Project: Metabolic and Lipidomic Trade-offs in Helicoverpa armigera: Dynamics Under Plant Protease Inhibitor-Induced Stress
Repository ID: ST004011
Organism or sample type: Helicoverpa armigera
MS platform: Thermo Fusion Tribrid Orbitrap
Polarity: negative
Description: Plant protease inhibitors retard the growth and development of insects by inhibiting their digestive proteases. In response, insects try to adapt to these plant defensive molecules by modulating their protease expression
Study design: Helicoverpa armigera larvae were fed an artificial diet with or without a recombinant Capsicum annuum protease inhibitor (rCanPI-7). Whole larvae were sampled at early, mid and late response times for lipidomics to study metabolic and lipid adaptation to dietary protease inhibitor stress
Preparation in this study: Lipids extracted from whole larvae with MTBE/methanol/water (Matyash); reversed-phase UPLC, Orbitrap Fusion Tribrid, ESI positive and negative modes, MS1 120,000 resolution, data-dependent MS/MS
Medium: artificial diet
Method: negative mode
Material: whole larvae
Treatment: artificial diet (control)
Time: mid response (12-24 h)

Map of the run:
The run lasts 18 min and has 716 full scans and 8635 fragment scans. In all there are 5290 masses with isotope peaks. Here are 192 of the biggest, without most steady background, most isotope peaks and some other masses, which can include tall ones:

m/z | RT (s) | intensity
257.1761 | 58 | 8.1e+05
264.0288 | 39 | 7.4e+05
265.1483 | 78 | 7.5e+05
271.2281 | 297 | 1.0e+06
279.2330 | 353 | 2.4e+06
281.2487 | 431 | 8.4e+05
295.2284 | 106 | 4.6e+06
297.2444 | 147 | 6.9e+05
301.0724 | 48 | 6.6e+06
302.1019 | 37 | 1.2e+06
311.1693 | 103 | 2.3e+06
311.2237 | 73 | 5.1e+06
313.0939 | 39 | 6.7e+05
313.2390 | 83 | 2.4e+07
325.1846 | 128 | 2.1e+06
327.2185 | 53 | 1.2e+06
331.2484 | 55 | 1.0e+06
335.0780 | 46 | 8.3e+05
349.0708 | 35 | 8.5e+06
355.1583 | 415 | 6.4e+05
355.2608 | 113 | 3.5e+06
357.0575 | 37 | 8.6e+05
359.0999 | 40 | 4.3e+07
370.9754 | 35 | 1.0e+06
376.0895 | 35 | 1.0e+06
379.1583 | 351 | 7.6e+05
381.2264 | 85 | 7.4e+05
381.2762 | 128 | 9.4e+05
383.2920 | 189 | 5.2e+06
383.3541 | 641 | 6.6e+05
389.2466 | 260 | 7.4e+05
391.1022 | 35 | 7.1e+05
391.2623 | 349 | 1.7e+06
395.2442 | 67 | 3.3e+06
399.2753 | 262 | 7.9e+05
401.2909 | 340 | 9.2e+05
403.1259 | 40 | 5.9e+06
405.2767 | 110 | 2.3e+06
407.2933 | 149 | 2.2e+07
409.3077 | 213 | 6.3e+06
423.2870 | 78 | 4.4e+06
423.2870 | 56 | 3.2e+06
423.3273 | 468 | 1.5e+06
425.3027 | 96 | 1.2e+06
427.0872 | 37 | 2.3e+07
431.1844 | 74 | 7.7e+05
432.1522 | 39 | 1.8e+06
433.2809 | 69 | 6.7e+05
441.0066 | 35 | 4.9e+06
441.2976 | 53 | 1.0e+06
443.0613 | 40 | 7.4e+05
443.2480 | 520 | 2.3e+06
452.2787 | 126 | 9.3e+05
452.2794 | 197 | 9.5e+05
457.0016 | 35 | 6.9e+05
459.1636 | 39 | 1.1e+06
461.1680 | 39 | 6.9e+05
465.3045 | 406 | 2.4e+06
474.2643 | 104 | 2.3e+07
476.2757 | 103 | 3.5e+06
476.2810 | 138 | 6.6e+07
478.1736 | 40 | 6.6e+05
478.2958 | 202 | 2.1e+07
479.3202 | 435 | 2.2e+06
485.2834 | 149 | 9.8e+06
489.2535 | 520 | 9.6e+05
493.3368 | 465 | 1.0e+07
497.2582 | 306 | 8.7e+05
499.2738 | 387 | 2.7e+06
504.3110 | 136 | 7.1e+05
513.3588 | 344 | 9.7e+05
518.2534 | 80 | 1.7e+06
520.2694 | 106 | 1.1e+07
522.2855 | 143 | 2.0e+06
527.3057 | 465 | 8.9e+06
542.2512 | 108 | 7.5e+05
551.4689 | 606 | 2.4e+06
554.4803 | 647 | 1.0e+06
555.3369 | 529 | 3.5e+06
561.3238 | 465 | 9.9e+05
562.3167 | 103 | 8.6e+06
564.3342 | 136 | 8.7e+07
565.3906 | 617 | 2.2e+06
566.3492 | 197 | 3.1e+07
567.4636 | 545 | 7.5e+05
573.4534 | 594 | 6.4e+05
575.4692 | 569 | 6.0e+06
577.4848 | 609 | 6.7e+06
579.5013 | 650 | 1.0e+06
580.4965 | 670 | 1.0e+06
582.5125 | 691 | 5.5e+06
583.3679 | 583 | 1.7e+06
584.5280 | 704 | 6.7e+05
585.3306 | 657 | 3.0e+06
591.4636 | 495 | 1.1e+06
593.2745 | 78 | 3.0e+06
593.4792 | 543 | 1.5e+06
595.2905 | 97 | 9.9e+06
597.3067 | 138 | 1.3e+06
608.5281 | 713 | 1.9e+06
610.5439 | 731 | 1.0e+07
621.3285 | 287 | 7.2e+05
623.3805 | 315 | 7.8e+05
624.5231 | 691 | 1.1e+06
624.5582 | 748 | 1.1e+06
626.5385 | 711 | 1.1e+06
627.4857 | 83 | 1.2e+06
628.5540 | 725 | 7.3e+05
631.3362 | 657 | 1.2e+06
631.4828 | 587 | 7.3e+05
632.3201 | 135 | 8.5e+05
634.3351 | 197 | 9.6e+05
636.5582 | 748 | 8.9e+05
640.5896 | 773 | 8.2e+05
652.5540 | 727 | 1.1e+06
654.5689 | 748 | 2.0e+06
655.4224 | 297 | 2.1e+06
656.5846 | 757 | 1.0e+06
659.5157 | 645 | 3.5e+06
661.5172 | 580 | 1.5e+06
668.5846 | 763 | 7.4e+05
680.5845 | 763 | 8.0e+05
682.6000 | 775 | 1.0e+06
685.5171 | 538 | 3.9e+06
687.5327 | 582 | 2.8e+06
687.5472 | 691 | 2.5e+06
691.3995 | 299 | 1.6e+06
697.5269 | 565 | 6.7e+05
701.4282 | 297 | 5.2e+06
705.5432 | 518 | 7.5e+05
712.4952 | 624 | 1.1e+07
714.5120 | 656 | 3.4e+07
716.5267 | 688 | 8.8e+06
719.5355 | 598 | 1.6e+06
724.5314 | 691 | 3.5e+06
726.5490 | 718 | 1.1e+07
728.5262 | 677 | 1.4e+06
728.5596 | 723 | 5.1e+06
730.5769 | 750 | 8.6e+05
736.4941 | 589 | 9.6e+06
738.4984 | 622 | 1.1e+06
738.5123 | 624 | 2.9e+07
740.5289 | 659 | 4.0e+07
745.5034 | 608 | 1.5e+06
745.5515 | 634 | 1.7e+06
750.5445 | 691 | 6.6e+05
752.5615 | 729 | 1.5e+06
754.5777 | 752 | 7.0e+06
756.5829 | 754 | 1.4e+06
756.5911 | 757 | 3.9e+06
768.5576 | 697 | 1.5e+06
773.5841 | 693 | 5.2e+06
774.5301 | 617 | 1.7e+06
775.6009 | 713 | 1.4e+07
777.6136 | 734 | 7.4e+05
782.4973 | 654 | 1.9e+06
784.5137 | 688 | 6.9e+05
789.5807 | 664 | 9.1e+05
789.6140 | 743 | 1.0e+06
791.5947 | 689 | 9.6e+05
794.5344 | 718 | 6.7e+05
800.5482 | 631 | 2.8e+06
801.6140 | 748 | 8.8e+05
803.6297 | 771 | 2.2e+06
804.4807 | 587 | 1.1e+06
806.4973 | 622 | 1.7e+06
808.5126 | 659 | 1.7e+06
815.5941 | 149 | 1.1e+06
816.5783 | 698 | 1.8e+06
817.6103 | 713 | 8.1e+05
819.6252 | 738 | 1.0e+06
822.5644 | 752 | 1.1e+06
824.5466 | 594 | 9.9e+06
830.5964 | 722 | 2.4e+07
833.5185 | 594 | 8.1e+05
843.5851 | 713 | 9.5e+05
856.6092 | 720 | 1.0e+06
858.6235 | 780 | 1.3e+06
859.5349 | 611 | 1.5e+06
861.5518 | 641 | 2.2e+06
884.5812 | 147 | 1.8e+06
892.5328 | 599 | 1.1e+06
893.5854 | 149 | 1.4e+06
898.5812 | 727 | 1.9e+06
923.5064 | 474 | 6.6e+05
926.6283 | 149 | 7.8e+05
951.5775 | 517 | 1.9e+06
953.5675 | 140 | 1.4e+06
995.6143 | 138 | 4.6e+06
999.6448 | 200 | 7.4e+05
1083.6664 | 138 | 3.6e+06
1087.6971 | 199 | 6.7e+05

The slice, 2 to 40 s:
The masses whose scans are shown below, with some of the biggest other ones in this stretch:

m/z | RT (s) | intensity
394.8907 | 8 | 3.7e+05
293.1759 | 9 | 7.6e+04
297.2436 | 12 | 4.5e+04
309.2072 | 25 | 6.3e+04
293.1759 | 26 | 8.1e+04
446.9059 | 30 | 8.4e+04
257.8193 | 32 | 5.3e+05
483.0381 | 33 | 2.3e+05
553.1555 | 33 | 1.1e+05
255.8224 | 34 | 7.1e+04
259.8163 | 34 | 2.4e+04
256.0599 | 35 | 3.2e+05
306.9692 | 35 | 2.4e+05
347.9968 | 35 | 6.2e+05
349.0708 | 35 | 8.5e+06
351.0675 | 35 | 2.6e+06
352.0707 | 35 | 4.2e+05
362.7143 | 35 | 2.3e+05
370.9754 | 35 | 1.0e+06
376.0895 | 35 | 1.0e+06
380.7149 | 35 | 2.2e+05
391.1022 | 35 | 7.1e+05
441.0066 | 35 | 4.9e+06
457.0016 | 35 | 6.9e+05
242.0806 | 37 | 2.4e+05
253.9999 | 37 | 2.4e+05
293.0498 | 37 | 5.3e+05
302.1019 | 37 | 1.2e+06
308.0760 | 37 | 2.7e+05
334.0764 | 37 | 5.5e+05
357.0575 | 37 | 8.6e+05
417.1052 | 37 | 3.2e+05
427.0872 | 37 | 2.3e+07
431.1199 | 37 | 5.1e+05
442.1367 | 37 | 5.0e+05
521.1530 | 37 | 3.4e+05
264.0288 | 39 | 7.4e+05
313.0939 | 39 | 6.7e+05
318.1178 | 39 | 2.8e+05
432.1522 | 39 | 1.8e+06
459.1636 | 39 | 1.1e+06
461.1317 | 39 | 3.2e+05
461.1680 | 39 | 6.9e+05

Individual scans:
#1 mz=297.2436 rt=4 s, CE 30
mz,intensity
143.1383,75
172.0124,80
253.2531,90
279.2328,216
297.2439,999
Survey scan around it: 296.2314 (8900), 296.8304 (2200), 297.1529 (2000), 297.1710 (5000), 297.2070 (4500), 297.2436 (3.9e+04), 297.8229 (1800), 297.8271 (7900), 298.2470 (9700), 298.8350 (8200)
Ion formula C18H33O3-; adduct and structure open. (p = 1.00). Likely class: Fatty Acyls.
Fragment ions:
- 297.2439 C18H33O3- precursor
- 279.2328 C18H31O2- (loss of H2O)
- 253.2531 C17H33O- (loss of CO2)

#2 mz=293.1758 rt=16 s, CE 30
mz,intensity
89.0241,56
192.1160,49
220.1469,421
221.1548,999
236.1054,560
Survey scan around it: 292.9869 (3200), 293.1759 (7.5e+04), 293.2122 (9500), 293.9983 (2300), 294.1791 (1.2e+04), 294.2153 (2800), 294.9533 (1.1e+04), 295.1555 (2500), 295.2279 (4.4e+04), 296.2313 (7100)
Precursor ion composition C17H25O4-; no structure assigned.
Fragment ions:
- 236.1054 C13H16O4-•
- 221.1548 C14H21O2- (loss of C3H4O2)
- 220.1469 C14H20O2-•
- 89.0241 C3H5O3-

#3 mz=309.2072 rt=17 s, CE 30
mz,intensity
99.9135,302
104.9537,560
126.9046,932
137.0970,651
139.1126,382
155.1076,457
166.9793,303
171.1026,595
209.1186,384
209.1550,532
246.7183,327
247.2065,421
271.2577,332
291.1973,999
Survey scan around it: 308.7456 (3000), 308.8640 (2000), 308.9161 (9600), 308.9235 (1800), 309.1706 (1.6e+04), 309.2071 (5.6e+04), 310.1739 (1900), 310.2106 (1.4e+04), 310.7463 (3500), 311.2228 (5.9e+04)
Ion formula C18H29O4-; adduct and structure open. (p = 0.99).
Fragment ions:
- 291.1973 C18H27O3- (loss of H2O)
- 247.2065 C17H27O- (loss of CH2O3)
- 209.1550 C13H21O2-
- 209.1186 C12H17O3-
- 171.1026 C9H15O3-
- 155.1076 C9H15O2-
- 139.1126 C9H15O-
- 137.0970 C9H13O-

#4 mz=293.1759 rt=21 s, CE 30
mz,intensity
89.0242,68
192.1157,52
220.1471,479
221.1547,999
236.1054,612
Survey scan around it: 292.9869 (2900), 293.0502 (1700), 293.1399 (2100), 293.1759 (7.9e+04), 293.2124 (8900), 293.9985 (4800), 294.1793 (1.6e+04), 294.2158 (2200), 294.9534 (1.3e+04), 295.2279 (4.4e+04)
Precursor ion composition C17H25O4-; no structure assigned.
Fragment ions:
- 236.1054 C13H16O4-•
- 221.1547 C14H21O2- (loss of C3H4O2)
- 220.1471 C14H20O2-•
- 89.0242 C3H5O3-

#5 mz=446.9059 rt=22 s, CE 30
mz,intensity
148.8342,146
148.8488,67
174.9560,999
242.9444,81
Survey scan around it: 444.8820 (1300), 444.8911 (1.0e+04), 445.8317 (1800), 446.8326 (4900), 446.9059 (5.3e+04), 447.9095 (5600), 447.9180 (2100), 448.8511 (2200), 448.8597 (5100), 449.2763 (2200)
Likely inorganic or metal-containing ion. (p = 0.80)

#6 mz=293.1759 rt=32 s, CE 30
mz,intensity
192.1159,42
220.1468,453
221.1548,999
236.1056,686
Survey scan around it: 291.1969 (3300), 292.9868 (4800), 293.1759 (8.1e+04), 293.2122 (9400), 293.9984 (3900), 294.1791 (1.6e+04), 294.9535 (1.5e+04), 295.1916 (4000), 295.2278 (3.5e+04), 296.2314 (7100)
Formula only (level 4): ion C17H25O4-; adduct uncertain.
Fragment ions:
- 236.1056 C13H16O4-•
- 221.1548 C14H21O2- (loss of C3H4O2)
- 220.1468 C14H20O2-•

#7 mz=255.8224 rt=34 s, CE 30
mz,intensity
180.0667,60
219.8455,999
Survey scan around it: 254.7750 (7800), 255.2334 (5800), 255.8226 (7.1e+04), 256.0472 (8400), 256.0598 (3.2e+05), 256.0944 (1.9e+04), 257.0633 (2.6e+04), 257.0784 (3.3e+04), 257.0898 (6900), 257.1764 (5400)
Likely inorganic or metal-containing ion. (p = 0.65) The spectrum may be mixed.

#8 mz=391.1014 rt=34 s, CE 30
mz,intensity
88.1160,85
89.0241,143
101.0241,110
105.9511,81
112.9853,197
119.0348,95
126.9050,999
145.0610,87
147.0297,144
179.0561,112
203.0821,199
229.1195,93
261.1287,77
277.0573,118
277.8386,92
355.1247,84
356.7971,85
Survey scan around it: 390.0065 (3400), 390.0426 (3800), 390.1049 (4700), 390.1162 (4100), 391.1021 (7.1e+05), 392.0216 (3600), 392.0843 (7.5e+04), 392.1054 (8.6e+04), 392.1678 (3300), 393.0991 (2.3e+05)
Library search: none. Formula: undetermined.

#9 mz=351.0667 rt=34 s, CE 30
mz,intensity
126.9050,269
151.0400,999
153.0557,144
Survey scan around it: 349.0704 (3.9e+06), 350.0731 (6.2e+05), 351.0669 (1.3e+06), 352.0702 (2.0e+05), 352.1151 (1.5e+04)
C14H18ClO8-; most likely C14H18O8 as [M+Cl]-. No structure assigned. What was isolated is the M+2 isotope of that ion. (p = 0.71)

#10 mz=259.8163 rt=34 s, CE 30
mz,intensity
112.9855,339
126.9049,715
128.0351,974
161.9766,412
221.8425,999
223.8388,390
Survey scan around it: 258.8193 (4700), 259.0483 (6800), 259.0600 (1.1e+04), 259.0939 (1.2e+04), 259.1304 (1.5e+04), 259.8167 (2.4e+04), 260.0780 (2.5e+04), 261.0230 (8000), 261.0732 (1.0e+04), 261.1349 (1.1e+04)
Likely inorganic or metal-containing ion. (p = 0.80) The spectrum may be mixed.

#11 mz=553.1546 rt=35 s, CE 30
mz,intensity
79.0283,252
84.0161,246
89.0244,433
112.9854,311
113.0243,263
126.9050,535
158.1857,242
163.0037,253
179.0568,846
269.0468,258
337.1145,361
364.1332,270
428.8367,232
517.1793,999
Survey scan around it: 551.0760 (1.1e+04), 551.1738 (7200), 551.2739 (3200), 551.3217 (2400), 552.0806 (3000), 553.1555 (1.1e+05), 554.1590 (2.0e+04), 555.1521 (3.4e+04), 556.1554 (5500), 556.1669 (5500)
Best ion formula, uncertain: C19H34ClO16-. (p = 0.79).
Fragment ions:
- 517.1793 C19H33O16- (loss of HCl)
- 337.1145 C13H21O10-
- 269.0468 C15H9O5-
- 179.0568 C6H11O6-
- 113.0243 C5H5O3-
- 89.0244 C3H5O3-

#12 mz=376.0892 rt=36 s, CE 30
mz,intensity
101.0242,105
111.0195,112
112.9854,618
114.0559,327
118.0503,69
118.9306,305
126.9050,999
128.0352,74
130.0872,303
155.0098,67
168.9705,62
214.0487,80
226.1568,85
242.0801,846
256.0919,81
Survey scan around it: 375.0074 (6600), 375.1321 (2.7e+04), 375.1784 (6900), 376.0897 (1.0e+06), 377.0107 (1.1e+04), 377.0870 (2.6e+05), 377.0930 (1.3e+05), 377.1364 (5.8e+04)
Reads as magnesium adduct ion (MgC17H17N2O5Na-). (p = 0.50)

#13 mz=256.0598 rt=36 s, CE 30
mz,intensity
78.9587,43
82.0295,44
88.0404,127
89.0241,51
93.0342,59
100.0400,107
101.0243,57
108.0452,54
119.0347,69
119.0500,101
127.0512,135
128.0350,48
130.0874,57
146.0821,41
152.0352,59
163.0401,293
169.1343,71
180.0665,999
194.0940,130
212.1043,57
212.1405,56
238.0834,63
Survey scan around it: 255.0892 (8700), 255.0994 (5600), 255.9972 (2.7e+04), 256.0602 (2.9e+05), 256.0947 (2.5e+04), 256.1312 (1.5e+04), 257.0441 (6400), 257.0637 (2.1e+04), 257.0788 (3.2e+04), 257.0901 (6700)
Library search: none. Formula: undetermined.

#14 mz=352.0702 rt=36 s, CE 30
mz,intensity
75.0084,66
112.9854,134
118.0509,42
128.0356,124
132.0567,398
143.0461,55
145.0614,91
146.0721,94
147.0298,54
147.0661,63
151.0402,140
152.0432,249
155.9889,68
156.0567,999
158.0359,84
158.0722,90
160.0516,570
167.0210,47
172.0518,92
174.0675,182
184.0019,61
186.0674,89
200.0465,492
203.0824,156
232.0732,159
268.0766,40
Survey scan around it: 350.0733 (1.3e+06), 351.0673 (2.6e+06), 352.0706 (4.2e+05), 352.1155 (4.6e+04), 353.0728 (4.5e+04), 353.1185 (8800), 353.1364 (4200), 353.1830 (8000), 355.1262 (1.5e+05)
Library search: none. Formula: undetermined.

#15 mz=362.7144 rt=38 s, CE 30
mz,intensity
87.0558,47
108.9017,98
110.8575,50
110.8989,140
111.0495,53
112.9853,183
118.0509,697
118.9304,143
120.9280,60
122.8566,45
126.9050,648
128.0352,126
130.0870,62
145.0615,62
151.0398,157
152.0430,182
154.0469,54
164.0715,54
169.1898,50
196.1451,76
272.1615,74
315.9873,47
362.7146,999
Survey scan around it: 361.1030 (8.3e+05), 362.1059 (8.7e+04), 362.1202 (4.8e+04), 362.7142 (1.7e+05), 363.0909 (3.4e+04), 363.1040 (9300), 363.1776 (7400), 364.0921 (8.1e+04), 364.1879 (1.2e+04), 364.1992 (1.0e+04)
Likely inorganic or metal-containing ion. A better scan would help confirm this. (p = 0.78)

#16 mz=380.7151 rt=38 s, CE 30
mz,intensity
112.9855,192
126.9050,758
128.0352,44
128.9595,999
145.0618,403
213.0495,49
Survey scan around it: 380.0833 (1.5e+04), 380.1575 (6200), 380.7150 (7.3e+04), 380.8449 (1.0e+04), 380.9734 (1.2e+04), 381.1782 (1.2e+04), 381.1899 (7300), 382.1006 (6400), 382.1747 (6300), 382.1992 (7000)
Likely inorganic or metal-containing ion. (p = 0.80)

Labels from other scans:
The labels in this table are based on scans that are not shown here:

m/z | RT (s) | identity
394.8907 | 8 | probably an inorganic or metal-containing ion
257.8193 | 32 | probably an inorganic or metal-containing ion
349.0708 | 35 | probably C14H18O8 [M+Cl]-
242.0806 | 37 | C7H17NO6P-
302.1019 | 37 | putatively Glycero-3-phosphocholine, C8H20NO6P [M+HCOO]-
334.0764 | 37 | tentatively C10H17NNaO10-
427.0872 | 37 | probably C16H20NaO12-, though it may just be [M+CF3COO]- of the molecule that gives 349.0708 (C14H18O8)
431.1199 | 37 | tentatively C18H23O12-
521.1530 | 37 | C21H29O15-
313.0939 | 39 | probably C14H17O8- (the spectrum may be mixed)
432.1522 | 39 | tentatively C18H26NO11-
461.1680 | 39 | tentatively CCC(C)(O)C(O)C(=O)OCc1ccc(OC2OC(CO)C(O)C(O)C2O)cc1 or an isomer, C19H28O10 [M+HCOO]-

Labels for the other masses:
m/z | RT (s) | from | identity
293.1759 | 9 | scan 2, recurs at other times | C17H25O4- (perhaps background, or a peak's tail)
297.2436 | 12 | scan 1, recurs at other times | C18H33O3- (perhaps background, or a peak's tail)
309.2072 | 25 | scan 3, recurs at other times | C18H29O4- (perhaps background, or a peak's tail)
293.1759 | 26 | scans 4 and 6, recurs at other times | C17H25O4- (perhaps background, or a peak's tail)
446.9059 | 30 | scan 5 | probably an inorganic or metal-containing ion
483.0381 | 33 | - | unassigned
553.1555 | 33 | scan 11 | tentatively C19H34ClO16-
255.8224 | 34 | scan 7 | probably an inorganic or metal-containing ion
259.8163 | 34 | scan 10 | probably an inorganic or metal-containing ion
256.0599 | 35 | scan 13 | unassigned
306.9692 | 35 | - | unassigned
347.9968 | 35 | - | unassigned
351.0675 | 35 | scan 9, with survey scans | probably an isotope peak of 349.0708
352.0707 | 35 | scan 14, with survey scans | probably an isotope peak of 349.0708
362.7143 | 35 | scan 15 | probably an inorganic or metal-containing ion
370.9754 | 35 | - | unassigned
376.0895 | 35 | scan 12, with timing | probably [M+NO3]- of the molecule that gives 349.0708 (C14H18O8)
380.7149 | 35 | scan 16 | probably an inorganic or metal-containing ion
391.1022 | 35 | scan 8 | unassigned
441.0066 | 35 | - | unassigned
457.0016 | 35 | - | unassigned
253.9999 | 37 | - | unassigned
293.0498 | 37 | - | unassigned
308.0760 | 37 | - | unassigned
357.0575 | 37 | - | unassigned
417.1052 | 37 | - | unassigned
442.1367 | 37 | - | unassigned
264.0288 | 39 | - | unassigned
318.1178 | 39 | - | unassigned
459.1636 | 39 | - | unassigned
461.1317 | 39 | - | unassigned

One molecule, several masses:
- At 35 s, 2 masses probably come from one molecule, C14H18O8: 349.0708 [M+Cl]- and 376.0895 [M+NO3]-.